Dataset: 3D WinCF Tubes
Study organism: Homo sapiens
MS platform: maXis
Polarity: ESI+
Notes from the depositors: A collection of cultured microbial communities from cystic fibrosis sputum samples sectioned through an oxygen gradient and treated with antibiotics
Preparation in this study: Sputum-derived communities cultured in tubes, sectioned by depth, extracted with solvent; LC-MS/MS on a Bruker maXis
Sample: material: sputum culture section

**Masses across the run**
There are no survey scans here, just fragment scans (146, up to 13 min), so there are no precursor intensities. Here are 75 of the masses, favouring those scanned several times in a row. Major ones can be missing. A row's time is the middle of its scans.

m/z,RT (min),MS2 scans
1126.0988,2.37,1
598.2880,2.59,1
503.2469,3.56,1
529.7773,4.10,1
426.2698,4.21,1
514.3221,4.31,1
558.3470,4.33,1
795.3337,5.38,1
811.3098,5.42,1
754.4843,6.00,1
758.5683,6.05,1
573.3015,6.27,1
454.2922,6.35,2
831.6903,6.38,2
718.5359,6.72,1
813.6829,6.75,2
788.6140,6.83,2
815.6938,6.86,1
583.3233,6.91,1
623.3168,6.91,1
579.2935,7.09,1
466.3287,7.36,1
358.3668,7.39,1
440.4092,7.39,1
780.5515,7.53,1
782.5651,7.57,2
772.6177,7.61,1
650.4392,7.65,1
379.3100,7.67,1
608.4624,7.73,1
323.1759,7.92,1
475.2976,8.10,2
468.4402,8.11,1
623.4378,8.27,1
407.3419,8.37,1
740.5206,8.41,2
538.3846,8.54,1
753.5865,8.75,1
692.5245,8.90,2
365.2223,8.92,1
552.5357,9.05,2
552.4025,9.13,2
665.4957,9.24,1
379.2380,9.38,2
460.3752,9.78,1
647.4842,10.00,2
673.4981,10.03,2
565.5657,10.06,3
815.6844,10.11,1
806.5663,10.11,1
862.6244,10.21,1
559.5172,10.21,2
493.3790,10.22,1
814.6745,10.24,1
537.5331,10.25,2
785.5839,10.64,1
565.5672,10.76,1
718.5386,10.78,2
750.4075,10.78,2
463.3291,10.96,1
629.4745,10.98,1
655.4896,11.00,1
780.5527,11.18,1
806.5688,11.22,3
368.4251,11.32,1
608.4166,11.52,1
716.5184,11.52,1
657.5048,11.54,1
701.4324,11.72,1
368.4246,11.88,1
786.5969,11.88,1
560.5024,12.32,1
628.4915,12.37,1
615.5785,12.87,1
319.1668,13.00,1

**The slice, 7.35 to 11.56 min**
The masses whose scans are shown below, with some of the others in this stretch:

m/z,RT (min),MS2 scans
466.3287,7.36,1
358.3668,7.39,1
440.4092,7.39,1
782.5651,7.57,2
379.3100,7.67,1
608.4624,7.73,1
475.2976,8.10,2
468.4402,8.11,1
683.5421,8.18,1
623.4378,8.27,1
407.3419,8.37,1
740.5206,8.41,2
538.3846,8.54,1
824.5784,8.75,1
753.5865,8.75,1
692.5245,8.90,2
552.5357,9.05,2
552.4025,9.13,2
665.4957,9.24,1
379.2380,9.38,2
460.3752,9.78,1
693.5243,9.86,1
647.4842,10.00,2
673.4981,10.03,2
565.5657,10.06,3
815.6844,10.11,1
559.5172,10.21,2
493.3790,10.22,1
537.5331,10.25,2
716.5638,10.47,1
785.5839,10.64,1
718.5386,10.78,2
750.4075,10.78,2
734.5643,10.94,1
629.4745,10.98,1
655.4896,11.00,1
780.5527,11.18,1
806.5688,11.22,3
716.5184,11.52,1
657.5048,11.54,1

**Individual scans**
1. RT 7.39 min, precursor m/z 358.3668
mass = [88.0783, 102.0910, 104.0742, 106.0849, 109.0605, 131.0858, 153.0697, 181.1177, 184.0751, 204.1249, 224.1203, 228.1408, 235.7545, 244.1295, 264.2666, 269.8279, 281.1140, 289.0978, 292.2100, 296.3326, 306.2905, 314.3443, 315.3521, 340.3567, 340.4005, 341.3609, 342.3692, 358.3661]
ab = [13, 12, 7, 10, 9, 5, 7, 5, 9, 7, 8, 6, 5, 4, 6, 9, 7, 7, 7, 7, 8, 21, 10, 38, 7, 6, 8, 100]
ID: Neutral losses: H2O to 340.3567. Peaks explained: 340.3567 C22H46NO+, 296.3326 C20H42N+, 106.0849 C4H12NO2+, 102.0910 C5H12NO+. Best ion formula, uncertain: C22H48NO2+.

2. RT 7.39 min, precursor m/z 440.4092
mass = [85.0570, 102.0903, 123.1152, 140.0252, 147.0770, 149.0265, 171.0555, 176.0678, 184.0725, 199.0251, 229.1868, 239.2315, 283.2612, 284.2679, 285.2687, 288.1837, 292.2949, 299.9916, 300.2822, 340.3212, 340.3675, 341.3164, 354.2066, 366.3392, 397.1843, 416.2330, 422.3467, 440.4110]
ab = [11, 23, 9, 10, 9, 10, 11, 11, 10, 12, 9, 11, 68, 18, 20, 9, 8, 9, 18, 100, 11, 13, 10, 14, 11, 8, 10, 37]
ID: Candidate ion formulas, none certain: C27H54NO3+, score 0.53. If right, neutral C27H53NO3, [M+H]+. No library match.

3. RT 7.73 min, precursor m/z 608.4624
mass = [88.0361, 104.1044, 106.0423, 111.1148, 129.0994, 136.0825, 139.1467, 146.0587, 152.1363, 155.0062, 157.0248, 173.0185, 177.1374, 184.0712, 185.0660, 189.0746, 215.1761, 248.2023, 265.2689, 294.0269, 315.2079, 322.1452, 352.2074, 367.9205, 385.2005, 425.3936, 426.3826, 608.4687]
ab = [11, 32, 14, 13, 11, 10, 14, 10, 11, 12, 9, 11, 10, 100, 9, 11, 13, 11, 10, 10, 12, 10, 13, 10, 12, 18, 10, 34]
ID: Peaks explained: 146.0587 C9H8NO+, 139.1467 C10H19+. Likely formula C32H66NO7P ([M+H]+, ion C32H67NO7P+).

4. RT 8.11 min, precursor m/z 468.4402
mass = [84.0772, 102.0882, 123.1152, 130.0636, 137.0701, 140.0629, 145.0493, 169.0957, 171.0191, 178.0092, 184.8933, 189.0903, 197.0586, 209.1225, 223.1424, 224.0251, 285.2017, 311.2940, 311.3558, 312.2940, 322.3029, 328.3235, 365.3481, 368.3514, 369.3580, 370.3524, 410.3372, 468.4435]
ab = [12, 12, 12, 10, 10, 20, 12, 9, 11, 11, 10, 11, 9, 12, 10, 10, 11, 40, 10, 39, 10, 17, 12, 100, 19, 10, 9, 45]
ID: Assigned ions: 368.3514 C23H46NO2+, 311.2940 C20H39O2+, 123.1152 C9H15+. Best ion formula, uncertain: C29H58NO3+.

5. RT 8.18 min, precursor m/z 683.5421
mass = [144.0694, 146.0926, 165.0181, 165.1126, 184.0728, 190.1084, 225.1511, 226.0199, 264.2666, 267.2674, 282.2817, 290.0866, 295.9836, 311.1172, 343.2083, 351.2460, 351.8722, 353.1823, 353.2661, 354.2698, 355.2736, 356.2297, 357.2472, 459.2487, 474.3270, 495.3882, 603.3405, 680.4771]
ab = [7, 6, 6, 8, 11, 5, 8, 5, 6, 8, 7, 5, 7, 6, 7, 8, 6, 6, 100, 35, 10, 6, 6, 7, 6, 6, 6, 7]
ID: Ion formula C38H76NaO8+; adduct and structure open. A better scan would help confirm this.

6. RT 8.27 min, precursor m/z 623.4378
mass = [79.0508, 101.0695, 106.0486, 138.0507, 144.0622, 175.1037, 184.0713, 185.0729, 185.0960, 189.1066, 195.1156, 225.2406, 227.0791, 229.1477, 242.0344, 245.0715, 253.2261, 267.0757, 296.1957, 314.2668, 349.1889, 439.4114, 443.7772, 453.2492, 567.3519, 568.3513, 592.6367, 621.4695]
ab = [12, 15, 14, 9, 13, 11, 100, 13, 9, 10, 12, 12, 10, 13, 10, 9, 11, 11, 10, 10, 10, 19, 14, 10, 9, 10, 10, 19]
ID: Tentatively the lipid PC 23:1 (C31H60NO8P, [M+NH4]+). A better scan would help confirm this.

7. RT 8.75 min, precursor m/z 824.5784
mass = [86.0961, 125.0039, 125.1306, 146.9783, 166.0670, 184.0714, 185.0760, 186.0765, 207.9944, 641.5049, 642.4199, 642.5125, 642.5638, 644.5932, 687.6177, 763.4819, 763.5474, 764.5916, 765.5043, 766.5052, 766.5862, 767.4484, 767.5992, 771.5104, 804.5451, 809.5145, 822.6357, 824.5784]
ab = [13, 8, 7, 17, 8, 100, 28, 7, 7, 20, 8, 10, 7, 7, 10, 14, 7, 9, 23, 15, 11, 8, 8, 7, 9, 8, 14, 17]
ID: Neutral losses: C3H9N to 765.5043. Assigned product ions: 766.5052 C42H73NO9P+, 765.5043 C43H74O9P+. Likely formula C46H82NO9P ([M+H]+, ion C46H83NO9P+). Likely class: Glycerophospholipids.

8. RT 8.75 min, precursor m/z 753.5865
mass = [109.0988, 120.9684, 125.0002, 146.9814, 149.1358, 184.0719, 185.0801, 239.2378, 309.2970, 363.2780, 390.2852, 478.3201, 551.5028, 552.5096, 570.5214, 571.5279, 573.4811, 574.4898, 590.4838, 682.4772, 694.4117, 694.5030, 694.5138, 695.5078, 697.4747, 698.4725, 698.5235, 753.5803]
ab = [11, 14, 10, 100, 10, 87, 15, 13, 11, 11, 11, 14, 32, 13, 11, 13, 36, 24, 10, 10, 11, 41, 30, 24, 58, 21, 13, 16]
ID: Neutral losses: C3H9N to 694.5138. Fragment formulas: 695.5078 C37H73N2NaO6P+, 694.5138 C38H74NNaO6P+, 146.9814 C2H5NaO4P+. Best ion formula, uncertain: C41H83N2NaO6P+.

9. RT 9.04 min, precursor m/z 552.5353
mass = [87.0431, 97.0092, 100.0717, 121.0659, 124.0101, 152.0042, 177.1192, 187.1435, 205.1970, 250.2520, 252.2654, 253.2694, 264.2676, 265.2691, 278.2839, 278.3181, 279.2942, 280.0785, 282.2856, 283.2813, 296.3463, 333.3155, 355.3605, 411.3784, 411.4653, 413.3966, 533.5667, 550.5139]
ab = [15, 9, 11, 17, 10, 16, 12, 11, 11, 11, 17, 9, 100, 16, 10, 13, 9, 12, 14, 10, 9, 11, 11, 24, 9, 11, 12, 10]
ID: Fragments: 411.3784 C26H51O3+, 264.2676 C18H34N+, 87.0431 C4H7O2+. Tentatively the lipid Cer 35:1;O2 (C35H69NO3, [M+H]+).

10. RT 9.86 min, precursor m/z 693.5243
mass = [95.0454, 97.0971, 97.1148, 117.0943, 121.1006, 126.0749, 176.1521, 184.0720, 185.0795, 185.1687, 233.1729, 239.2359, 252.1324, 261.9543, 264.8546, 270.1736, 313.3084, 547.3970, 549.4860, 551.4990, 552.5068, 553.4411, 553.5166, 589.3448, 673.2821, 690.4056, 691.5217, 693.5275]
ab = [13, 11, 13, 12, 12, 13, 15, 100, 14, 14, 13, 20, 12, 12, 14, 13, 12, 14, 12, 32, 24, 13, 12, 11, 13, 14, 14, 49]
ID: Neutral losses: C2H8NO4P to 552.5068. By mass alone: 121.1006 C9H13+. No confident formula. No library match.

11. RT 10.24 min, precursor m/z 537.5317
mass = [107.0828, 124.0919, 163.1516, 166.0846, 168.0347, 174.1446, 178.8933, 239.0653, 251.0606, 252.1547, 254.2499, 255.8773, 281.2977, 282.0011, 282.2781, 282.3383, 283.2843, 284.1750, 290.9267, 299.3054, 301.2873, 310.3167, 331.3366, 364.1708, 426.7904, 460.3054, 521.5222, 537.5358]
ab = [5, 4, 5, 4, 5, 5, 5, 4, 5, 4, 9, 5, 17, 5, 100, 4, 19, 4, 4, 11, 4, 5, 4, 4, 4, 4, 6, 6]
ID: Likely formula C34H68N2O2 ([M+H]+, ion C34H69N2O2+). A better scan would help confirm this.
Ranked candidates for C34H68N2O2 [M+H]+: N-[2-(hexadecanoylamino)ethyl]hexadecanamide, CCCCCCCCCCCCCCCC(=O)NCCNC(=O)CCCCCCCCCCCCCCC (0.47) | none of these (0.53)

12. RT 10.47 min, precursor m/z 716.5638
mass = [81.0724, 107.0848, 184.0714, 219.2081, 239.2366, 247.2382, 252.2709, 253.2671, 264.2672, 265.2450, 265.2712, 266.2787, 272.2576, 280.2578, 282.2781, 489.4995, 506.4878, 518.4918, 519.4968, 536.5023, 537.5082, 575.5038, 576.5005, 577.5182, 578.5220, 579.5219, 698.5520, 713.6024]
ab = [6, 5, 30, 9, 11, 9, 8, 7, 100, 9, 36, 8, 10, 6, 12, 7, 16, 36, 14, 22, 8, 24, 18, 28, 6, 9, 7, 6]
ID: Neutral losses: C6H12O6 to 536.5023. Fragments: 577.5182 C37H69O4+, 518.4918 C34H64NO2+, 264.2672 C18H34N+. Tentatively the lipid HexCer 34:1;O3 (C40H77NO9, [M+H]+).

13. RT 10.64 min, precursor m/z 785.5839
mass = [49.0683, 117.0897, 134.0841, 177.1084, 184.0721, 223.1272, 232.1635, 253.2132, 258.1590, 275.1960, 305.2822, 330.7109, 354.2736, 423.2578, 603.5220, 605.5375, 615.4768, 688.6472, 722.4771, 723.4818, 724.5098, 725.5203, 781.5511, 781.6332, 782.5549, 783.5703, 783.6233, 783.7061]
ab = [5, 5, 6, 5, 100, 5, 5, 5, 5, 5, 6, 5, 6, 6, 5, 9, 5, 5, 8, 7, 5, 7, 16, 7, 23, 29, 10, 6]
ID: Best ion formula, uncertain: C43H82N2O8P+. A better scan would help confirm this.

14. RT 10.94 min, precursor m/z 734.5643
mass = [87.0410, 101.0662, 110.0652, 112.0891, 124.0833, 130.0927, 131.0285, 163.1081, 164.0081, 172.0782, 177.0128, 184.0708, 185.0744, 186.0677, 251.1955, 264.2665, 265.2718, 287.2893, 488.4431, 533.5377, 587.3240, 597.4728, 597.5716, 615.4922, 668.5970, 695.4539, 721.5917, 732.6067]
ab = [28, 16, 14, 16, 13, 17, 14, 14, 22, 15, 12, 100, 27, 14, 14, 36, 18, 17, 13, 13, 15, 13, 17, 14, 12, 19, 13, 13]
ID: No confident formula. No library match.

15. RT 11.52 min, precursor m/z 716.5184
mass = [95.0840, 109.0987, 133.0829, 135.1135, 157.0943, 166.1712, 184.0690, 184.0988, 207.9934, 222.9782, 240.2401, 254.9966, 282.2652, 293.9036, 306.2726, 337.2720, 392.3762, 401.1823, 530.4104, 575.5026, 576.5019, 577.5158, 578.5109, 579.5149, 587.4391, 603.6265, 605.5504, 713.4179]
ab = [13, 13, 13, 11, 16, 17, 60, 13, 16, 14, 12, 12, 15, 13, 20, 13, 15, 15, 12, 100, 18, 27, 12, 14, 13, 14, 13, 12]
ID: Peaks explained: 577.5158 C37H69O4+, 575.5026 C37H67O4+, 337.2720 C21H37O3+. Best ion formula, uncertain: C39H75NO8P+.

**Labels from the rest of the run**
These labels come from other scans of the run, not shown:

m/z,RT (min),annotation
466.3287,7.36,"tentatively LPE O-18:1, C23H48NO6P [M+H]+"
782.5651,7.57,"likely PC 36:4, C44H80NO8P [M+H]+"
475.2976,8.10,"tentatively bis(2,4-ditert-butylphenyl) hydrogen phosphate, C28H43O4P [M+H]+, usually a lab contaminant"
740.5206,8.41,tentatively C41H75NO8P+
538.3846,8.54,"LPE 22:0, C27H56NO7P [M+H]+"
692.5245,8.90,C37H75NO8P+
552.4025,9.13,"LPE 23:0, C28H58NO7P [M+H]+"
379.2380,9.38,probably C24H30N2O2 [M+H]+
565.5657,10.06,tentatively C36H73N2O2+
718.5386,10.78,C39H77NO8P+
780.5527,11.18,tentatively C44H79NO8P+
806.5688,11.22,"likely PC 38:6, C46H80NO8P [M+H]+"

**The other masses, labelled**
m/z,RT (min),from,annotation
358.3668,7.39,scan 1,tentatively C22H48NO2+
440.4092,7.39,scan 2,unknown
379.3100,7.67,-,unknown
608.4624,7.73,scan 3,probably C32H66NO7P [M+H]+
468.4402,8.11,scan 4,tentatively C29H58NO3+
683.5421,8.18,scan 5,probably C38H76NaO8+
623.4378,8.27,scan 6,"tentatively PC 23:1, C31H60NO8P [M+NH4]+"
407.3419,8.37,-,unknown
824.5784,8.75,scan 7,probably C46H82NO9P [M+H]+
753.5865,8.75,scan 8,tentatively C41H83N2NaO6P+
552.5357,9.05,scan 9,"tentatively Cer 35:1;O2, C35H69NO3 [M+H]+"
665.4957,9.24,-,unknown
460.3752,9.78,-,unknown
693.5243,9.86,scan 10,unknown
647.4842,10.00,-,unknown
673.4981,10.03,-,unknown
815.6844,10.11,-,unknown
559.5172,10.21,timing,probably [M+Na]+ of the molecule that gives 537.5331 (C34H68N2O2)
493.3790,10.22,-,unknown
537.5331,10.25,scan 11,probably C34H68N2O2 [M+H]+
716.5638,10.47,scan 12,"tentatively HexCer 34:1;O3, C40H77NO9 [M+H]+"
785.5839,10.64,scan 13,tentatively C43H82N2O8P+
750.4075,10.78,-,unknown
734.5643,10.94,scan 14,unknown
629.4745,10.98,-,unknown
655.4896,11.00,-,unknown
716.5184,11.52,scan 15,tentatively C39H75NO8P+
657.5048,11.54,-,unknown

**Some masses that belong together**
- At 10.25 min, 2 masses probably come from one molecule, C34H68N2O2: 537.5331 [M+H]+ and 559.5172 [M+Na]+.